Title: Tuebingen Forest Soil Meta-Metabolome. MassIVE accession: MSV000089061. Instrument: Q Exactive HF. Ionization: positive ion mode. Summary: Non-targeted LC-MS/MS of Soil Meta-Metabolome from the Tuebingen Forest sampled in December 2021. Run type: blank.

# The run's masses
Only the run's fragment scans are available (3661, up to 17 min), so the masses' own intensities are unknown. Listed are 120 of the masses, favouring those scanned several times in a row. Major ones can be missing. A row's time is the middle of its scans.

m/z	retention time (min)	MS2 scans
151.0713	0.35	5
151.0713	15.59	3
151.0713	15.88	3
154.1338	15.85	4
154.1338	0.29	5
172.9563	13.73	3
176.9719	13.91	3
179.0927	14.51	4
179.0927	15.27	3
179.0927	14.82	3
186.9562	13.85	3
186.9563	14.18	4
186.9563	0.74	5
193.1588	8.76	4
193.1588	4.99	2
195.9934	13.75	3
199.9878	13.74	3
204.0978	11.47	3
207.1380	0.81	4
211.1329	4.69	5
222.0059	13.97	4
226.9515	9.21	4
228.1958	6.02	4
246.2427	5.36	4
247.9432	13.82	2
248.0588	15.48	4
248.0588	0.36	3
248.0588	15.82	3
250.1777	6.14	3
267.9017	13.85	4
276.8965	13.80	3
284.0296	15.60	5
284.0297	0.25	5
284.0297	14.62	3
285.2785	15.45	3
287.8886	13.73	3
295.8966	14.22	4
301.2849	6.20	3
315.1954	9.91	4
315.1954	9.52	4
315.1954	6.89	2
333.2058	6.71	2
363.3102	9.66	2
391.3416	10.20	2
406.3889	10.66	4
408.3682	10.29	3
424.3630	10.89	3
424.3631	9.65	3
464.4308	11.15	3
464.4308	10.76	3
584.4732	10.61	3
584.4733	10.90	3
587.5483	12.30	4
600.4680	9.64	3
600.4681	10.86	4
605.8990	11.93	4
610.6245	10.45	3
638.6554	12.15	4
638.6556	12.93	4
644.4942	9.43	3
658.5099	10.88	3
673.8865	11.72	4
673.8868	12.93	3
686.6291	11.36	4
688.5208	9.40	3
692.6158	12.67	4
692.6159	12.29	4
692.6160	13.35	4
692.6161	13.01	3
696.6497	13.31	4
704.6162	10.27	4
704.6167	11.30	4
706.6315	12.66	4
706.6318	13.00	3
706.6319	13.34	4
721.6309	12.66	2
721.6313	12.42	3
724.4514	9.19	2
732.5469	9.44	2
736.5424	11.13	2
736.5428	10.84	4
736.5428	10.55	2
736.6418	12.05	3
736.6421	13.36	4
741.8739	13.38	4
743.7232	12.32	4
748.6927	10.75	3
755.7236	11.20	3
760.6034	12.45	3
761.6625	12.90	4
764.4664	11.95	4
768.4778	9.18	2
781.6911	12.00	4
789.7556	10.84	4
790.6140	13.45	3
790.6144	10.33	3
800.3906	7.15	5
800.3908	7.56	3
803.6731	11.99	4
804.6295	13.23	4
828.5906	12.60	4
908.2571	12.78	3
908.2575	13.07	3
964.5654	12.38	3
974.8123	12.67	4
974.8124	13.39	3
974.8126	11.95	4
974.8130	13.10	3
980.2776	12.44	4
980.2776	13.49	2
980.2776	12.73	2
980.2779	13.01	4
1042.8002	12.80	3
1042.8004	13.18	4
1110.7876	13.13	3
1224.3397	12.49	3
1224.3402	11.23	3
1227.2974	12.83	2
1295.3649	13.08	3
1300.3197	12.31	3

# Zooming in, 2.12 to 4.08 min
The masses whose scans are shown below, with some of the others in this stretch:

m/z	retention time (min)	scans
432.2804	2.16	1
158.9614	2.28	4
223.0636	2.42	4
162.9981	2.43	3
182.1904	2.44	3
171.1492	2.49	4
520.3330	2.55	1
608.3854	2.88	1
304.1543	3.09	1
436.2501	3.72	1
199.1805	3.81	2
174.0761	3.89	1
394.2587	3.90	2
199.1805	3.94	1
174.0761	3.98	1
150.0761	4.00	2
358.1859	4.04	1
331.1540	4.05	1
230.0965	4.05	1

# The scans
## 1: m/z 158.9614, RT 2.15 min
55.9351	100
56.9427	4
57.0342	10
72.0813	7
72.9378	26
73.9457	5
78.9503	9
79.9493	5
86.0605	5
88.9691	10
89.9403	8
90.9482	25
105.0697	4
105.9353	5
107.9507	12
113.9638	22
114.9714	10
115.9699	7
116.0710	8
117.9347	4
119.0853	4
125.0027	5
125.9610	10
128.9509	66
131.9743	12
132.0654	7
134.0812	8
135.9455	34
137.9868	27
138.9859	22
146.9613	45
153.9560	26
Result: Likely salt cluster ion. Confidence 0.80.

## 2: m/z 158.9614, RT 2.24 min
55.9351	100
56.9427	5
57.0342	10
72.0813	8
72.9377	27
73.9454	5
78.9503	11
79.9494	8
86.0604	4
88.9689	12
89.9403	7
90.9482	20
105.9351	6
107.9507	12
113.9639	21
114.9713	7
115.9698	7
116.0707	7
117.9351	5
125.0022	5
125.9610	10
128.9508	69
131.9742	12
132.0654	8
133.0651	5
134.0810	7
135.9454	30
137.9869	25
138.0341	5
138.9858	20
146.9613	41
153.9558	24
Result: Likely salt cluster ion. Confidence 0.80.

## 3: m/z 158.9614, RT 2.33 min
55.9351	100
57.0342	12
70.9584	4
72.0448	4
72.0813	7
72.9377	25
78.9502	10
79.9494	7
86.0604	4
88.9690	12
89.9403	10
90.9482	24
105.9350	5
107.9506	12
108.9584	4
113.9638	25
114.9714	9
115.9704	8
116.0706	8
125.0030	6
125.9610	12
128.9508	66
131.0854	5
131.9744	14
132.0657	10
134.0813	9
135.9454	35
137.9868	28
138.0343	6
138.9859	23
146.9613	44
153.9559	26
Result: Likely salt cluster ion. Confidence 0.80.

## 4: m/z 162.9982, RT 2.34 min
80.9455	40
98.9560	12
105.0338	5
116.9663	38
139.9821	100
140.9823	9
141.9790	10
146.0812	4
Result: Likely inorganic or metal-containing ion. Confidence 0.80.

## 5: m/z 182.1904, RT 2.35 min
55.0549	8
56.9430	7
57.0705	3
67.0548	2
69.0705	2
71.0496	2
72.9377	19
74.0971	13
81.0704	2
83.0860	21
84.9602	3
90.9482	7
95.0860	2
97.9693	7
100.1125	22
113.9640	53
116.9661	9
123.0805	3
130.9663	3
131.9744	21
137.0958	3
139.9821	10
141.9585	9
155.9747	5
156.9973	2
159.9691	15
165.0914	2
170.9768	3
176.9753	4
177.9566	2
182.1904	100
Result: Best ion formula, uncertain: C12H24N+.

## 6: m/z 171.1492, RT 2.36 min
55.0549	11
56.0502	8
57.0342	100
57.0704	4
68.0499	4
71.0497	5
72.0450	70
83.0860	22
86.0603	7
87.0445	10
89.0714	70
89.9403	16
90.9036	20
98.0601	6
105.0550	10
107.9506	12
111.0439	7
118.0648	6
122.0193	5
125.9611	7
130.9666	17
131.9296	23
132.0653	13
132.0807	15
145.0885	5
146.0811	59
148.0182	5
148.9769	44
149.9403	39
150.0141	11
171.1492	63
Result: Likely formula C9H18N2O ([M+H]+, ion C9H19N2O+). Confidence 0.81.
Fragment ions: 55.0549 C4H7+; 56.0502 C3H6N+; 57.0342 C3H5O+; 57.0704 C4H9+; 68.0499 C4H6N+; 71.0497 C4H7O+; 72.0450 C3H6NO+; 83.0860 C6H11+; 86.0603 C4H8NO+; 89.0714 C3H9N2O+; 98.0601 C5H8NO+; 171.1492 precursor

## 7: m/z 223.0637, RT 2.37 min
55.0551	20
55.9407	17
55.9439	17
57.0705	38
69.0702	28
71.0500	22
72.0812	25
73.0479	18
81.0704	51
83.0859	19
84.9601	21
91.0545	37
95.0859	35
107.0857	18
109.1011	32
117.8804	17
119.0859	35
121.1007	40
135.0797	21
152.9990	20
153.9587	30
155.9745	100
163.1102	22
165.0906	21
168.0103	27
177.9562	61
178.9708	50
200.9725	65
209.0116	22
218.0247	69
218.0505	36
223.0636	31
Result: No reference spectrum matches. No formula scored well. By mass alone: 119.0859 C9H11+, 107.0857 C8H11+, 95.0859 C7H11+, 91.0545 C7H7+, 83.0859 C6H11+, 81.0704 C6H9+, 69.0702 C5H9+, 57.0705 C4H9+.

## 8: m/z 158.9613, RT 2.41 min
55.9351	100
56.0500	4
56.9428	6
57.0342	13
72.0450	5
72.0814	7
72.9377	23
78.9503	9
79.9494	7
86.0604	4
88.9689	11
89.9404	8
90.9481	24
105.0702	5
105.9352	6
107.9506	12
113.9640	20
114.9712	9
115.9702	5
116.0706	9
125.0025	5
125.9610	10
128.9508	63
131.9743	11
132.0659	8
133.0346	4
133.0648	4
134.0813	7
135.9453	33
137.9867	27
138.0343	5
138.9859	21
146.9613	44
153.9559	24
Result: Likely salt cluster ion. Confidence 0.80.

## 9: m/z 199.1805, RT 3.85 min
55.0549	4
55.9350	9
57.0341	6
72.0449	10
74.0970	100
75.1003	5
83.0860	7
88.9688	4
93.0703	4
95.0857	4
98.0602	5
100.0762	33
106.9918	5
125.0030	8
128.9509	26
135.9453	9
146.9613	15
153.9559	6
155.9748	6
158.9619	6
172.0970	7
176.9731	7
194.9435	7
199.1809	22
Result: Likely formula C11H22N2O ([M+H]+, ion C11H23N2O+). Confidence 0.95. Likely class: Organic carbonic acids and derivatives.
Structure candidates for C11H22N2O [M+H]+, most likely first: 3-cyclohexyl-1,1-diethylurea, CCN(CC)C(=O)NC1CCCCC1 (0.45); not listed (0.55)
Fragment ions: 55.0549 C4H7+; 57.0341 C3H5O+; 72.0449 C3H6NO+; 74.0970 C4H12N+; 83.0860 C6H11+; 93.0703 C7H9+; 95.0857 C7H11+; 98.0602 C5H8NO+; 100.0762 C5H10NO+; 199.1809 precursor

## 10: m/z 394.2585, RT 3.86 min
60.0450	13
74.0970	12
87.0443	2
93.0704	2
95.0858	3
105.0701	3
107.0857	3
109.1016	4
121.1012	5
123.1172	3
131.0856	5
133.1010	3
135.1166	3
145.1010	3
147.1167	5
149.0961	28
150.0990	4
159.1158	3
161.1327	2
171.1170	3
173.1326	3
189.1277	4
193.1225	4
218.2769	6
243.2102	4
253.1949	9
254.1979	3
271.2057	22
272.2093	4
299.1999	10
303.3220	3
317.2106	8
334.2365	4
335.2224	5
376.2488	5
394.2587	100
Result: The ion is C22H36NO5+. Confidence 1.00. Likely class: Prenol lipids.
Fragment ions: 60.0450 C2H6NO+; 74.0970 C4H12N+; 87.0443 C4H7O2+; 93.0704 C7H9+; 95.0858 C7H11+; 105.0701 C8H9+; 107.0857 C8H11+; 109.1016 C8H13+; 121.1012 C9H13+; 123.1172 C9H15+; 131.0856 C10H11+; 133.1010 C10H13+; 135.1166 C10H15+; 145.1010 C11H13+; 147.1167 C11H15+; 149.0961 C10H13O+; 161.1327 C12H17+; 171.1170 C13H15+; 173.1326 C13H17+; 189.1277 C13H17O+; 193.1225 C12H17O2+; 253.1949 C19H25+; 271.2057 C19H27O+; 335.2224 C20H31O4+; 376.2488 C22H34NO4+; 394.2587 precursor

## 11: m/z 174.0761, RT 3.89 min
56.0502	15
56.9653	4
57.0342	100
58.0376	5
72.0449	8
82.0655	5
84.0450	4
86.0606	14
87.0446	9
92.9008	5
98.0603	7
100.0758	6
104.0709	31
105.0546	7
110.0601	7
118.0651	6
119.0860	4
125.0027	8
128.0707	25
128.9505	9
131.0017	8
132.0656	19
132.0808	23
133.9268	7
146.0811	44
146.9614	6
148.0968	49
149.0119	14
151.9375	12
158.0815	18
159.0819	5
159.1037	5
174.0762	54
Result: The ion is C7H12NO4+. Confidence 0.98.
Fragment ions: 56.0502 C3H6N+; 57.0342 C3H5O+; 72.0449 C3H6NO+; 82.0655 C5H8N+; 84.0450 C4H6NO+; 86.0606 C4H8NO+; 87.0446 C4H7O2+; 98.0603 C5H8NO+; 100.0758 C5H10NO+; 104.0709 C4H10NO2+; 105.0546 C4H9O3+; 110.0601 C6H8NO+; 128.0707 C6H10NO2+; 132.0656 C5H10NO3+; 146.0811 C6H12NO3+; 174.0762 precursor

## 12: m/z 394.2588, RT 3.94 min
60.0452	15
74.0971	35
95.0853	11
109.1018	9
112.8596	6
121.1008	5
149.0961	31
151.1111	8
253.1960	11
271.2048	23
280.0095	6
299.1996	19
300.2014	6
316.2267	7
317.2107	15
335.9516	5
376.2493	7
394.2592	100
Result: The ion is C22H36NO5+. Confidence 0.93.
Fragment ions: 60.0452 C2H6NO+; 74.0971 C4H12N+; 95.0853 C7H11+; 109.1018 C8H13+; 121.1008 C9H13+; 149.0961 C10H13O+; 253.1960 C19H25+; 376.2493 C22H34NO4+; 394.2592 precursor

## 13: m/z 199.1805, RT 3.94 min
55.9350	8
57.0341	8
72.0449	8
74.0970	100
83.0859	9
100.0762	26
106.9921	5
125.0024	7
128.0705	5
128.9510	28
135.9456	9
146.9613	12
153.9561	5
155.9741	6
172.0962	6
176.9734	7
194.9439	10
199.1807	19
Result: Likely formula C11H22N2O ([M+H]+, ion C11H23N2O+). Confidence 0.95. Likely class: Organic carbonic acids and derivatives.
Structure candidates for C11H22N2O [M+H]+, most likely first: 3-cyclohexyl-1,1-diethylurea, CCN(CC)C(=O)NC1CCCCC1 (0.45); not listed (0.55)
Fragment ions: 57.0341 C3H5O+; 72.0449 C3H6NO+; 74.0970 C4H12N+; 83.0859 C6H11+; 100.0762 C5H10NO+; 199.1807 precursor

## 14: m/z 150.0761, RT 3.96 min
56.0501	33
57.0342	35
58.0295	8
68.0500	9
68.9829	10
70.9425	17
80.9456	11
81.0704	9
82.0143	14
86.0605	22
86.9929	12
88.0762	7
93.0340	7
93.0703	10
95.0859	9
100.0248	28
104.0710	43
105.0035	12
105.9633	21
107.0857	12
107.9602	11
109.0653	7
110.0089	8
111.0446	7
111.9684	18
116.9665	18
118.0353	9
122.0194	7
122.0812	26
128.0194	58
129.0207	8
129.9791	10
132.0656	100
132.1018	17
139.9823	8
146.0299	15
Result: Likely formula C5H11NO4 ([M+H]+, ion C5H12NO4+). Confidence 0.94.
Fragment ions: 56.0501 C3H6N+; 57.0342 C3H5O+; 58.0295 C2H4NO+; 68.0500 C4H6N+; 86.0605 C4H8NO+; 88.0762 C4H10NO+; 104.0710 C4H10NO2+; 122.0812 C4H12NO3+; 132.0656 C5H10NO3+

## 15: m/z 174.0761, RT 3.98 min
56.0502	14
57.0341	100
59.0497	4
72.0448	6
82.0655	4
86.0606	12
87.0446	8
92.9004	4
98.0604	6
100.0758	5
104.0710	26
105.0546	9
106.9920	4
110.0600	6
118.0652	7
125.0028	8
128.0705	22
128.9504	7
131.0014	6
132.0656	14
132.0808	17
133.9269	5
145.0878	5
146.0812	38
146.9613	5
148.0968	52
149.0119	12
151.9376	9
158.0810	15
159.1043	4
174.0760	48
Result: The ion is C7H12NO4+. Confidence 0.98.
Fragment ions: 56.0502 C3H6N+; 57.0341 C3H5O+; 59.0497 C3H7O+; 72.0448 C3H6NO+; 82.0655 C5H8N+; 86.0606 C4H8NO+; 87.0446 C4H7O2+; 98.0604 C5H8NO+; 100.0758 C5H10NO+; 104.0710 C4H10NO2+; 105.0546 C4H9O3+; 110.0600 C6H8NO+; 128.0705 C6H10NO2+; 132.0656 C5H10NO3+; 146.0812 C6H12NO3+; 174.0760 precursor

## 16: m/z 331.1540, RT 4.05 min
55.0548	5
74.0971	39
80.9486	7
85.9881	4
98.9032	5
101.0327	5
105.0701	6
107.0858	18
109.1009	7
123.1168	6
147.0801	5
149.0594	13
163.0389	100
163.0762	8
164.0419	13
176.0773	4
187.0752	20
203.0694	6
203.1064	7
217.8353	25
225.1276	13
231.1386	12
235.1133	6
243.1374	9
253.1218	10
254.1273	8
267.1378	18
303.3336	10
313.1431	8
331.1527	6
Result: Likely formula C19H22O5 ([M+H]+, ion C19H23O5+). Confidence 0.79.
Structure candidates for C19H22O5 [M+H]+, most likely first: CC(=CCOc1ccc2ccc(=O)oc2c1)CCC(=O)C(C)(C)O (0.06); C=C(C)C(O)C(O)CC(C)=CCOc1ccc2ccc(=O)oc2c1 (0.03); CC(=CCOc1ccc2ccc(=O)oc2c1)CC=CC(C)(C)OO (0.03); not listed (0.88)
Fragment ions: 55.0548 C4H7+; 105.0701 C8H9+; 107.0858 C8H11+; 109.1009 C8H13+; 123.1168 C9H15+; 147.0801 C10H11O+; 149.0594 C9H9O2+; 163.0389 C9H7O3+; 163.0762 C10H11O2+; 187.0752 C12H11O2+; 203.1064 C13H15O2+; 225.1276 C16H17O+; 231.1386 C15H19O2+; 235.1133 C17H15O+; 267.1378 C18H19O2+; 331.1527 precursor

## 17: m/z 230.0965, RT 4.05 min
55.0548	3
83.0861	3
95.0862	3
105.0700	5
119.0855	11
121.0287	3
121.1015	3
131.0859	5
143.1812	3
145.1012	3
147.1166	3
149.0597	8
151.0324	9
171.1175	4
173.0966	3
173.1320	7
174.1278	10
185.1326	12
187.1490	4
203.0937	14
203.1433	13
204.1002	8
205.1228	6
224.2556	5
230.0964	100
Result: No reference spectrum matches. No formula scored well. By mass alone: 121.1015 C9H13+, 105.0700 C8H9+, 95.0862 C7H11+, 83.0861 C6H11+, 55.0548 C4H7+.

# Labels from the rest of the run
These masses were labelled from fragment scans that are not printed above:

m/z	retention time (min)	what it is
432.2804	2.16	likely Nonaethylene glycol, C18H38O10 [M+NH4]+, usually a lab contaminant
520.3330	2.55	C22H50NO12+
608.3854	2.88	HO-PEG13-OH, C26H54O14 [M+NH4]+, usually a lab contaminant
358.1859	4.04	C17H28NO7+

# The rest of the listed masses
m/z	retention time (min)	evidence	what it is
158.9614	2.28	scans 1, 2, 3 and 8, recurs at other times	probably a salt cluster ion (perhaps background, or a peak's tail)
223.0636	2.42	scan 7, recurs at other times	unlabelled (perhaps background, or a peak's tail)
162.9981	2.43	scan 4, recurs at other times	probably an inorganic or metal-containing ion (perhaps background, or a peak's tail)
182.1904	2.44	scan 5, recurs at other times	tentatively C12H24N+ (perhaps background, or a peak's tail)
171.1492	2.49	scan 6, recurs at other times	probably C9H18N2O [M+H]+ (perhaps background, or a peak's tail)
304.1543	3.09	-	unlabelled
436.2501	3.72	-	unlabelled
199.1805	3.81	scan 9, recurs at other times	probably C11H22N2O [M+H]+ (perhaps background, or a peak's tail)
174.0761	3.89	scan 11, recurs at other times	C7H12NO4+ (perhaps background, or a peak's tail)
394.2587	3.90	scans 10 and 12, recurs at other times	C22H36NO5+ (perhaps background, or a peak's tail)
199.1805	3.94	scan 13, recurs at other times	probably C11H22N2O [M+H]+ (perhaps background, or a peak's tail)
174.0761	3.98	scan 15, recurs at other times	C7H12NO4+ (perhaps background, or a peak's tail)
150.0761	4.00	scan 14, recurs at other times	probably C5H11NO4 [M+H]+ (perhaps background, or a peak's tail)
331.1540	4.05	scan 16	probably C19H22O5 [M+H]+
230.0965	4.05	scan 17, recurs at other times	unlabelled (perhaps background, or a peak's tail)